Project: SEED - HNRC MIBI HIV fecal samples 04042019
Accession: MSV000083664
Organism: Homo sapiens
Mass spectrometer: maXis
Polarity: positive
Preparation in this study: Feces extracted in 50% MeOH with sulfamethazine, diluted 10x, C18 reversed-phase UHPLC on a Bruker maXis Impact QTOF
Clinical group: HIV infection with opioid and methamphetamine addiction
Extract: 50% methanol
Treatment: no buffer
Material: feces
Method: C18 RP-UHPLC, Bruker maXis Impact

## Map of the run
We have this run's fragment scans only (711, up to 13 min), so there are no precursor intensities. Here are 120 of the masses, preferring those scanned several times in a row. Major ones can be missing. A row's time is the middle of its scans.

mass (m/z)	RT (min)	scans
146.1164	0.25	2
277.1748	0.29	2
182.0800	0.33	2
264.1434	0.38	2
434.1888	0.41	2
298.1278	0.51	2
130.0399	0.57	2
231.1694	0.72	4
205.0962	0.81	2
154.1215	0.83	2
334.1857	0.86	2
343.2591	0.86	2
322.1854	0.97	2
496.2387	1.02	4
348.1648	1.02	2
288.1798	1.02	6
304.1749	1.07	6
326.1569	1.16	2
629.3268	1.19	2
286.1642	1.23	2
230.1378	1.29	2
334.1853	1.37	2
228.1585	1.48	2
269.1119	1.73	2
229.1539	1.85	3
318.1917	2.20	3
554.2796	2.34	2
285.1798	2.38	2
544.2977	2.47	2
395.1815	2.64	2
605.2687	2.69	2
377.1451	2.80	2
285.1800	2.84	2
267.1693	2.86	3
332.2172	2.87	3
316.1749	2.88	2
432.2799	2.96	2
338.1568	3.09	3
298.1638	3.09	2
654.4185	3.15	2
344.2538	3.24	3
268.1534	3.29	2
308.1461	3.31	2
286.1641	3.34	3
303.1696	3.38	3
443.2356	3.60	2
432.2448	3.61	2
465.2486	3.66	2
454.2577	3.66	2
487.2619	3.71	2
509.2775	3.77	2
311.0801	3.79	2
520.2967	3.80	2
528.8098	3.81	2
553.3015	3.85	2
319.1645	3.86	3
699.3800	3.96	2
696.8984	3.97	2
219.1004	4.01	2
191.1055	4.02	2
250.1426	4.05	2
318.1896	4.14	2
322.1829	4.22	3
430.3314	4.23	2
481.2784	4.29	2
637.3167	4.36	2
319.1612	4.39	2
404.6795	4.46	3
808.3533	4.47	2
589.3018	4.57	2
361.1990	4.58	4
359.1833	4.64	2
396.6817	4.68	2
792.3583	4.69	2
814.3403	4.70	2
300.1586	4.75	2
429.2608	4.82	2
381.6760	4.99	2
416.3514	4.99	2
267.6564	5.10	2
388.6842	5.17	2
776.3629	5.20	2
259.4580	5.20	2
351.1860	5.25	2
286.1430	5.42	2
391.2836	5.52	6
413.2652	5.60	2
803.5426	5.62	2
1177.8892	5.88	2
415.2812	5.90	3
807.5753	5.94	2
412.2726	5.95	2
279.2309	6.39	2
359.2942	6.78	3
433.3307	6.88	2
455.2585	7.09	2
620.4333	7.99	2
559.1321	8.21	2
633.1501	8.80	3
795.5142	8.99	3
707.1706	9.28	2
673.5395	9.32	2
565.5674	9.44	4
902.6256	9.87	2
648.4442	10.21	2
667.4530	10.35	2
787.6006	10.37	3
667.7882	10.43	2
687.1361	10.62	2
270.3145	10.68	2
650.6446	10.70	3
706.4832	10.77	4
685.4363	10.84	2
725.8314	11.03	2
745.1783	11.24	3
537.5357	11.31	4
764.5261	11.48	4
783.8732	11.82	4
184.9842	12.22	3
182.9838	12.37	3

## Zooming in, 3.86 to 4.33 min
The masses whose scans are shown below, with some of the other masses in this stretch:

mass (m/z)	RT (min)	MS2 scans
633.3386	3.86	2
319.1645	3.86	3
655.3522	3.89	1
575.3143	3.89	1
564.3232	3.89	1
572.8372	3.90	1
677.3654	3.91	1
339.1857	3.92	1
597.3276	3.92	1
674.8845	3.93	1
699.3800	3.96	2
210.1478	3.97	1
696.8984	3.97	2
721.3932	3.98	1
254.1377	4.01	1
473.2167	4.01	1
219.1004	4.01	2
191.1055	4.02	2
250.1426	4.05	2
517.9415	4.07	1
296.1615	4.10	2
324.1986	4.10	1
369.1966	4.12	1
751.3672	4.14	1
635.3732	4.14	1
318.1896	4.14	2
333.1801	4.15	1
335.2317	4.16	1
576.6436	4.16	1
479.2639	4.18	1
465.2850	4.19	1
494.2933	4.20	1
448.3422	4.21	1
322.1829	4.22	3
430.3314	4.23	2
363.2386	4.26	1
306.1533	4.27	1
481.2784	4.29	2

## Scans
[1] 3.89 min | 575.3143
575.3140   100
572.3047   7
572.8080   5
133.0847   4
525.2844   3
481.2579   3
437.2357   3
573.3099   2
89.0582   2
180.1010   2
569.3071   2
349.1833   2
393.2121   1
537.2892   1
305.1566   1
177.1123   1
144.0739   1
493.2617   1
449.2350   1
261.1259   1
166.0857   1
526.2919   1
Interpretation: Small ions: 166.0857 C9H12NO2+, 89.0582 C4H9O2+.

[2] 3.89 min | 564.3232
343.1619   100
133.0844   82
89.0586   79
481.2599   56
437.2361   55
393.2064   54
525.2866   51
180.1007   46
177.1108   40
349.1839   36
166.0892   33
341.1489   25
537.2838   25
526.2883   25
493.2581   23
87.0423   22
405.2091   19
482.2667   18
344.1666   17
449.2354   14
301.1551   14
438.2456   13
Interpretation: Small ions: 89.0586 C4H9O2+, 87.0423 C4H7O2+.

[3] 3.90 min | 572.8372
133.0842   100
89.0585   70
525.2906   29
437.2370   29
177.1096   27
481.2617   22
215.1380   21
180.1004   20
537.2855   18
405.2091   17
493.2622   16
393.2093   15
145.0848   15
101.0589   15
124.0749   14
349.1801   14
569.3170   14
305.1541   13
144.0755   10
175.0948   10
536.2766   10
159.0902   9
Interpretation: Small ions: 159.0902 C10H11N2+, 124.0749 C7H10NO+, 89.0585 C4H9O2+.

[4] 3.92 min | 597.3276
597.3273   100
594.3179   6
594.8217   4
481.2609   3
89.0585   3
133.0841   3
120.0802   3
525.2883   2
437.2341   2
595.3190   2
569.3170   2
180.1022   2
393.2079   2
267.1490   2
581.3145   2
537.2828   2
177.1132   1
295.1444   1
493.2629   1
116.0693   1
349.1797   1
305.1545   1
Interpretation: Small ions: 120.0802 C8H10N+, 116.0693 C5H10NO2+, 89.0585 C4H9O2+.

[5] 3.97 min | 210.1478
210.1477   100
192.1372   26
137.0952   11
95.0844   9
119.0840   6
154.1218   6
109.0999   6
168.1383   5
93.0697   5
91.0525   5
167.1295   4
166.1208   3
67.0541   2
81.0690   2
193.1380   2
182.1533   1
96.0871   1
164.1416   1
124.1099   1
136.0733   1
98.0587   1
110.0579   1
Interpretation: Likely formula C12H19NO2 ([M+H]+, ion C12H20NO2+).
Assigned peaks: 67.0541: C5H7+; 81.0690: C6H9+; 91.0525: C7H7+; 93.0697: C7H9+; 95.0844: C7H11+; 109.0999: C8H13+; 119.0840: C9H11+ (C3H9NO2 lost); 137.0952: C9H13O+ (C3H7NO lost); 154.1218: C9H16NO+ (C3H4O lost); 164.1416: C11H18N+ (CH2O2 lost); 166.1208: C10H16NO+ (C2H4O lost); 182.1533: C11H20NO+ (CO lost); 192.1372: C12H18NO+ (H2O lost); 210.1477: C12H20NO2+ precursor
Chance of each structure for C12H19NO2 [M+H]+: 2-(2-oxopropyl)-2-azaspiro[4.5]decan-3-one, CC(=O)CN1CC2(CCCCC2)CC1=O (43%); none of these (57%)

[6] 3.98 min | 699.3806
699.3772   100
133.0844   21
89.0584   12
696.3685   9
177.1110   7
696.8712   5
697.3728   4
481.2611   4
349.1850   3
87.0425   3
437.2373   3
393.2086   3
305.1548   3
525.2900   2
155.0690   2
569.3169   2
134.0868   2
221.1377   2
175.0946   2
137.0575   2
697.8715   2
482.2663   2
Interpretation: Small ions: 89.0584 C4H9O2+, 87.0425 C4H7O2+.

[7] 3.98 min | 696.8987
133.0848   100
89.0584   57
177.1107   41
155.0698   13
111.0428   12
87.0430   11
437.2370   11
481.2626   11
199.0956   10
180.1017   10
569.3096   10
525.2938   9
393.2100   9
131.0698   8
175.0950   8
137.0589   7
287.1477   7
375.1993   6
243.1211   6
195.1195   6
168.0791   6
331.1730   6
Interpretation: Small ions: 155.0698 C8H11O3+, 131.0698 C6H11O3+, 89.0584 C4H9O2+, 87.0430 C4H7O2+.

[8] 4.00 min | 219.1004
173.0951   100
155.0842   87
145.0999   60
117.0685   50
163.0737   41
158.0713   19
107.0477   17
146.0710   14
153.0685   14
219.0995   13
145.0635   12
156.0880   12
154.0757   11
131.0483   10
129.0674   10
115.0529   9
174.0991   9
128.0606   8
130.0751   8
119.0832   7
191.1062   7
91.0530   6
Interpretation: The ion is C13H15O3+.
Assigned peaks: 91.0530: C7H7+; 107.0477: C7H7O+; 115.0529: C9H7+; 117.0685: C9H9+; 131.0483: C9H7O+ (C4H8O2 lost); 145.0635: C10H9O+ (C3H6O2 lost); 145.0999: C11H13+ (C2H2O3 lost); 146.0710: C10H10O+•; 153.0685: C12H9+; 154.0757: C12H10+•; 155.0842: C12H11+ (CH2O2 + H2O lost); 158.0713: C11H10O+•; 163.0737: C10H11O2+ (C3H4O lost); 173.0951: C12H13O+ (CH2O2 lost); 219.0995: C13H15O3+ precursor

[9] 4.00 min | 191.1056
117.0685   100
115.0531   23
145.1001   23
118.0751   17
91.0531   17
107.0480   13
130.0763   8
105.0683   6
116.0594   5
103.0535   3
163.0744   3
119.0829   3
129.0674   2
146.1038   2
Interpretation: The ion is C12H15O2+.
Assigned peaks: 91.0531: C7H7+; 105.0683: C8H9+ (C4H6O2 lost); 107.0480: C7H7O+ (C5H8O lost); 115.0531: C9H7+ (C3H8O2 lost); 117.0685: C9H9+ (C3H6O2 lost); 145.1001: C11H13+ (CH2O2 lost)

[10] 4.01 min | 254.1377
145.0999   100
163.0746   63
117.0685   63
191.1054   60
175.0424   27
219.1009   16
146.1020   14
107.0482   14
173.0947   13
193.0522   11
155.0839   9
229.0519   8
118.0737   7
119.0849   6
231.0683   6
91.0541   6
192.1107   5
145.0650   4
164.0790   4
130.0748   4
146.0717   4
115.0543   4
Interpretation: Likely Ibuprofen carboxy acid, CC(Cc1ccc(C(C)C(=O)O)cc1)C(=O)O (C13H16O4, [M+NH4]+). Class: Phenylpropanoic acids.
Assigned peaks: 91.0541: C7H7+ benzyl/tropylium; 107.0482: C7H7O+; 117.0685: C9H9+; 119.0849: C9H11+; 145.0999: C11H13+; 155.0839: C12H11+; 163.0746: C10H11O2+ (C3H9NO2 lost); 173.0947: C12H13O+; 191.1054: C12H15O2+ (CH5NO2 lost); 219.1009: C13H15O3+ (H2O + NH3 lost)
Chance of each structure for C13H16O4 [M+NH4]+: Ibuprofen carboxy acid, CC(Cc1ccc(C(C)C(=O)O)cc1)C(=O)O (84%); 2-[3-(1-carboxyethyl)-5-methylphenyl]propanoic acid, Cc1cc(C(C)C(=O)O)cc(C(C)C(=O)O)c1 (4%); none of these (12%)

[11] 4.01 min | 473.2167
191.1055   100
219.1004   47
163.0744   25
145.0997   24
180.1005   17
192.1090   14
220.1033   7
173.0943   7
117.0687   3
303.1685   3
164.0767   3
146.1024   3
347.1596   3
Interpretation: Comes out with scan 10, and the two masses fit one molecule, C13H16O4, as [M+NH4]+ there and [2M+H]+ here. So this ion is probably C26H33O8+.
Assigned peaks: 145.0997: C11H13+; 163.0744: C10H11O2+; 173.0943: C12H13O+; 191.1055: C12H15O2+; 219.1004: C13H15O3+

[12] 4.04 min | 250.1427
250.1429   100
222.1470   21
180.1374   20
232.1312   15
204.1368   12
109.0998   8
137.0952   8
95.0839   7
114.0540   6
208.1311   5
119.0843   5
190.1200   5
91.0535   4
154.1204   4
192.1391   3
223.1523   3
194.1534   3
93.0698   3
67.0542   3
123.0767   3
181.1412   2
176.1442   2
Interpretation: The ion is C14H20NO3+.
Assigned peaks: 67.0542: C5H7+; 91.0535: C7H7+; 93.0698: C7H9+; 95.0839: C7H11+; 109.0998: C8H13+; 114.0540: C5H8NO2+; 119.0843: C9H11+; 137.0952: C9H13O+; 154.1204: C9H16NO+ (C5H4O2 lost); 180.1374: C11H18NO+ (C3H2O2 lost); 190.1200: C12H16NO+ (C2H4O2 lost); 194.1534: C12H20NO+ (C2O2 lost); 204.1368: C13H18NO+ (CH2O2 lost); 208.1311: C12H18NO2+ (C2H2O lost); 222.1470: C13H20NO2+ (CO lost); 232.1312: C14H18NO2+ (H2O lost); 250.1429: C14H20NO3+ precursor

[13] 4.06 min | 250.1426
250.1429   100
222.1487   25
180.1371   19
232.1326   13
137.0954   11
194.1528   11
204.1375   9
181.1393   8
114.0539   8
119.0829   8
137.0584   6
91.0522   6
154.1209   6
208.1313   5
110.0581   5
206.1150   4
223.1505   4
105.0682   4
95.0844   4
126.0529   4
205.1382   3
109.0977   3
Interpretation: The ion is C14H20NO3+.
Assigned peaks: 95.0844: C7H11+; 105.0682: C8H9+; 110.0581: C6H8NO+; 114.0539: C5H8NO2+; 126.0529: C6H8NO2+; 137.0584: C8H9O2+; 137.0954: C9H13O+; 154.1209: C9H16NO+ (C5H4O2 lost); 180.1371: C11H18NO+ (C3H2O2 lost); 194.1528: C12H20NO+ (C2O2 lost); 204.1375: C13H18NO+ (CH2O2 lost); 206.1150: C12H16NO2+ (C2H4O lost); 208.1313: C12H18NO2+ (C2H2O lost); 232.1326: C14H18NO2+ (H2O lost); 250.1429: C14H20NO3+ precursor

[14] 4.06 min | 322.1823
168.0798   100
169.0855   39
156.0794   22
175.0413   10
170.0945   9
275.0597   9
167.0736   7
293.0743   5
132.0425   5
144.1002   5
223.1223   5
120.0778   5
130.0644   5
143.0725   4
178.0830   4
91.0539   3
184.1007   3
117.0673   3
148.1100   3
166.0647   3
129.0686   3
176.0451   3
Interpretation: Unknown.

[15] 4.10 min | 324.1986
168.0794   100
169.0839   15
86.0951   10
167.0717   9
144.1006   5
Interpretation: Small ions: 86.0951 C5H12N+. Candidate ion formulas, none certain: C18H30NO2S+, score 0.33.

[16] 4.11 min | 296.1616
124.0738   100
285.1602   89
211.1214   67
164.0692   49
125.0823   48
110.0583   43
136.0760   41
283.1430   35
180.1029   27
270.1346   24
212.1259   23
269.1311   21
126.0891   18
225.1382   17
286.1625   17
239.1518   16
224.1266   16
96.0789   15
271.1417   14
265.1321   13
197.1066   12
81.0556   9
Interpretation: No confident match or formula.

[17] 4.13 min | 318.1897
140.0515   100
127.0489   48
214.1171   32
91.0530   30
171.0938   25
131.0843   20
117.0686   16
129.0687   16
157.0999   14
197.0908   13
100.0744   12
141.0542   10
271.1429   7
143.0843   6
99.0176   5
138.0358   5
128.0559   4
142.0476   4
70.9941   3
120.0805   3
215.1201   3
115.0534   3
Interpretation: Small ions: 127.0489 C5H7N2O2+, 117.0686 C9H9+, 99.0176 C3H3N2O2+, 91.0530 C7H7+.

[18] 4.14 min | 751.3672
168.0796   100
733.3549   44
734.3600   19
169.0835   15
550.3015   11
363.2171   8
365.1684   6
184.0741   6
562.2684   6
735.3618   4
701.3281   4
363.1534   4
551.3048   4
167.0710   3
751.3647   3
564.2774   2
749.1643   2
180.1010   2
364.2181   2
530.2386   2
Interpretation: C41H50F3N4O6+ fits the precursor's mass; [M+H]+ of C41H49F3N4O6. Structure not assigned.
Assigned peaks: 701.3281: C40H44F3N4O4+; 733.3549: C41H48F3N4O5+ (H2O lost); 751.3647: C41H50F3N4O6+ precursor

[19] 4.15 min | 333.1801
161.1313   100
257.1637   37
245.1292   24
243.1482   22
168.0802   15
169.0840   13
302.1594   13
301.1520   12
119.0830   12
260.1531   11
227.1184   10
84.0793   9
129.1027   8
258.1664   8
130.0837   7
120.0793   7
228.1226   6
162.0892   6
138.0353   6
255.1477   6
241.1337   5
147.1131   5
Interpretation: Likely formula C18H24N2O4 ([M+H]+, ion C18H25N2O4+).
Assigned peaks: 84.0793: C5H10N+; 120.0793: C8H10N+; 161.1313: C12H17+; 162.0892: C10H12NO+; 168.0802: C12H10N+; 169.0840: C9H13O3+; 243.1482: C15H19N2O+ (C3H6O3 lost); 255.1477: C16H19N2O+ (C2H6O3 lost); 257.1637: C16H21N2O+ (C2H4O3 lost); 301.1520: C17H21N2O3+ (CH4O lost); 302.1594: C17H22N2O3+•

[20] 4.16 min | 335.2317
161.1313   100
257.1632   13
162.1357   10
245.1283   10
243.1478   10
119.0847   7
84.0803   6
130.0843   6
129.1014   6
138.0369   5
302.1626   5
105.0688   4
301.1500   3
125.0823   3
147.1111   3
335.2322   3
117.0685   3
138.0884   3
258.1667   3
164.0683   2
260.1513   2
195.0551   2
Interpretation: Likely formula C19H30N2O3 ([M+H]+, ion C19H31N2O3+).
Assigned peaks: 84.0803: C5H10N+; 119.0847: C9H11+; 129.1014: C6H13N2O+; 130.0843: C6H12NO2+; 161.1313: C12H17+; 257.1632: C16H21N2O+; 335.2322: C19H31N2O3+ precursor

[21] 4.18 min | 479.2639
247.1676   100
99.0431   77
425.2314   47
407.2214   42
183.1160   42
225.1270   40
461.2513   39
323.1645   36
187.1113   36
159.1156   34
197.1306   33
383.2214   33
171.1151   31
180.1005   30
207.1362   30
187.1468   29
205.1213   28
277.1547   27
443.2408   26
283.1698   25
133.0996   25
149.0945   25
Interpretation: Likely formula C26H38O8 ([M+H]+, ion C26H39O8+).
Assigned peaks: 99.0431: C5H7O2+; 133.0996: C10H13+; 149.0945: C10H13O+; 159.1156: C12H15+; 171.1151: C13H15+; 183.1160: C14H15+; 187.1113: C13H15O+; 187.1468: C14H19+; 197.1306: C15H17+; 205.1213: C13H17O2+; 207.1362: C13H19O2+; 247.1676: C16H23O2+; 443.2408: C26H35O6+ (2 H2O lost); 461.2513: C26H37O7+ (H2O lost)
Chance of each structure for C26H38O8 [M+H]+: C=C1CC2C(C)(CCC(=O)O)C(C(C)(C)O)CCC2(C)C2C(=O)OC(C)(C(=O)OC)C(=O)C12C (18%); C=C1CC2C(C)(CCC(=O)O)C(C(C)(C)O)CCC2(C)C2(C(=O)OC)C(=O)C(C)(O)C(=O)C12C (4%); none of these (78%)

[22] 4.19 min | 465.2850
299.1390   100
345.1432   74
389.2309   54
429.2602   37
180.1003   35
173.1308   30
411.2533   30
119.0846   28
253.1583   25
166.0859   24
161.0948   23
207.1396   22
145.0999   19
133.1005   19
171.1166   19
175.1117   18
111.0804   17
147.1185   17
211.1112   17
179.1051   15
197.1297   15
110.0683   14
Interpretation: Tentative composition C26H41O7+. This scan alone may not settle the call.

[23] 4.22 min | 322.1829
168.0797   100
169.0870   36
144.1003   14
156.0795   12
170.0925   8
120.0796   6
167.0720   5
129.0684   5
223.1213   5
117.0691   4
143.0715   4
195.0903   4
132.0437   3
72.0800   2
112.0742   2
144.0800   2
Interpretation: Small ions: 129.0684 C10H9+, 120.0796 C8H10N+. Candidate ion formulas, none certain: C18H28NO2S+, score 0.40.

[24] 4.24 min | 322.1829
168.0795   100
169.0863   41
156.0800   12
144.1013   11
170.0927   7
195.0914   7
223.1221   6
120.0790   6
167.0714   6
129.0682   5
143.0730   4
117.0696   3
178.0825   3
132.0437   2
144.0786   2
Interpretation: Small ions: 144.1013 C7H14NO2+, 120.0790 C8H10N+. Candidate ion formulas, none certain: C18H28NO2S+, score 0.42.

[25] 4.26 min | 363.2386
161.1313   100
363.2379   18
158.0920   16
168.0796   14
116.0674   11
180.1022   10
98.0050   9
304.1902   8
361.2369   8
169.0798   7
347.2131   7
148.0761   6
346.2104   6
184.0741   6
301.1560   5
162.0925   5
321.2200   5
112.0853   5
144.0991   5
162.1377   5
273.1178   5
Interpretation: Candidate ion formulas, none certain: C19H31N4O3+, score 0.70. Top candidate: [M+H]+ of C19H30N4O3. Assuming C19H31N4O3+: fragments: 346.2104 C19H28N3O3+, 168.0796 C12H10N+, 161.1313 C12H17+, 112.0853 C5H10N3+.

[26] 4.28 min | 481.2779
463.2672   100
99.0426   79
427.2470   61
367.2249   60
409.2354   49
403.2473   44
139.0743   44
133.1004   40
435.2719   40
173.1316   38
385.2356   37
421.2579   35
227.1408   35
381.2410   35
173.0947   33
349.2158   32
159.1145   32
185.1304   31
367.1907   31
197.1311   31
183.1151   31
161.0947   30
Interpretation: Likely formula C26H40O8 ([M+H]+, ion C26H41O8+).
Assigned peaks: 99.0426: C5H7O2+; 133.1004: C10H13+; 139.0743: C8H11O2+; 159.1145: C12H15+; 161.0947: C11H13O+; 173.0947: C12H13O+; 173.1316: C13H17+; 183.1151: C14H15+; 185.1304: C14H17+; 197.1311: C15H17+; 227.1408: C16H19O+; 367.2249: C24H31O3+; 381.2410: C25H33O3+; 385.2356: C24H33O4+; 409.2354: C26H33O4+; 435.2719: C25H39O6+ (CH2O2 lost); 463.2672: C26H39O7+ (H2O lost)

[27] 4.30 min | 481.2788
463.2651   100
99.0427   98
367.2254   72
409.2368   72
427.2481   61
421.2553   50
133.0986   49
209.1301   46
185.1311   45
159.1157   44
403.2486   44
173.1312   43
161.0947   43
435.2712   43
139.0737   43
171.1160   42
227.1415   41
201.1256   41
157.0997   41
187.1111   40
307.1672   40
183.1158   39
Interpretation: Likely formula C26H40O8 ([M+H]+, ion C26H41O8+). This scan alone may not settle the call.
Assigned peaks: 99.0427: C5H7O2+; 139.0737: C8H11O2+; 157.0997: C12H13+; 159.1157: C12H15+; 161.0947: C11H13O+; 171.1160: C13H15+; 173.1312: C13H17+; 183.1158: C14H15+; 185.1311: C14H17+; 187.1111: C13H15O+; 201.1256: C14H17O+; 209.1301: C16H17+; 227.1415: C16H19O+; 367.2254: C24H31O3+; 421.2553: C24H37O6+ (C2H4O2 lost); 435.2712: C25H39O6+ (CH2O2 lost); 463.2651: C26H39O7+ (H2O lost)

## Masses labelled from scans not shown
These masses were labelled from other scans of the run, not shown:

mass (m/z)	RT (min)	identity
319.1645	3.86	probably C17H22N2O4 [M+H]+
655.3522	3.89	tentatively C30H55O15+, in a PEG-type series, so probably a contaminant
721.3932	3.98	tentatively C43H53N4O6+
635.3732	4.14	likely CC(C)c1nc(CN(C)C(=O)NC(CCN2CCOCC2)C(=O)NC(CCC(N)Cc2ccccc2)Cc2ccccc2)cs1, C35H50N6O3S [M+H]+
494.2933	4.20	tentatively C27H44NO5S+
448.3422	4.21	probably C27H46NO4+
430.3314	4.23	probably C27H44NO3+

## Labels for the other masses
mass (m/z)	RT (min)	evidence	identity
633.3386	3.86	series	likely a PEG-type polymer or detergent, one of a series 44.026 Da apart in neutral mass
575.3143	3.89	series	likely a PEG-type polymer or detergent, one of a series 44.026 Da apart in neutral mass
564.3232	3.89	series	likely a PEG-type polymer or detergent, one of a series 44.026 Da apart in neutral mass
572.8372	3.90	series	likely a PEG-type polymer or detergent, one of a series 44.026 Da apart in neutral mass
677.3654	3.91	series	likely a PEG-type polymer or detergent, one of a series 44.026 Da apart in neutral mass
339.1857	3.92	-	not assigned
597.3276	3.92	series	likely a PEG-type polymer or detergent, one of a series 44.026 Da apart in neutral mass
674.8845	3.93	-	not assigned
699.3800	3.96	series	likely a PEG-type polymer or detergent, one of a series 44.026 Da apart in neutral mass
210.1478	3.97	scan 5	probably C12H19NO2 [M+H]+
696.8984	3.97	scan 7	not assigned
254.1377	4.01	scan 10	likely Ibuprofen carboxy acid, C13H16O4 [M+NH4]+
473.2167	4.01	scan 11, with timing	probably [2M+H]+ of the molecule that gives 254.1377 (likely Ibuprofen carboxy acid)
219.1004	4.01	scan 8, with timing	probably [M+H-H2O]+ of the molecule that gives 254.1377 (likely Ibuprofen carboxy acid)
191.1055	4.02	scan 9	C12H15O2+
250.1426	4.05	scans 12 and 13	C14H20NO3+
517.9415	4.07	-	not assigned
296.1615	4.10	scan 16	not assigned
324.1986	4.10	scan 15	not assigned
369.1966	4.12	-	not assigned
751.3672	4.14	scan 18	probably C41H49F3N4O6 [M+H]+
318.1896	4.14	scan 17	not assigned
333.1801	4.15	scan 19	probably C18H24N2O4 [M+H]+
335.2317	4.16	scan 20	probably C19H30N2O3 [M+H]+
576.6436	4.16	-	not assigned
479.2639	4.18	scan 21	probably C26H38O8 [M+H]+
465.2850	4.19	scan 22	tentatively C26H41O7+
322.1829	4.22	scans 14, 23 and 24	not assigned
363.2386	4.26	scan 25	not assigned
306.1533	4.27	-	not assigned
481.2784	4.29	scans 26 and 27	probably C26H40O8 [M+H]+

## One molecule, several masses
- At 4.01 min, 3 masses probably come from one molecule, likely Ibuprofen carboxy acid (C13H16O4): 254.1377 [M+NH4]+, 219.1004 [M+H-H2O]+ and 473.2167 [2M+H]+.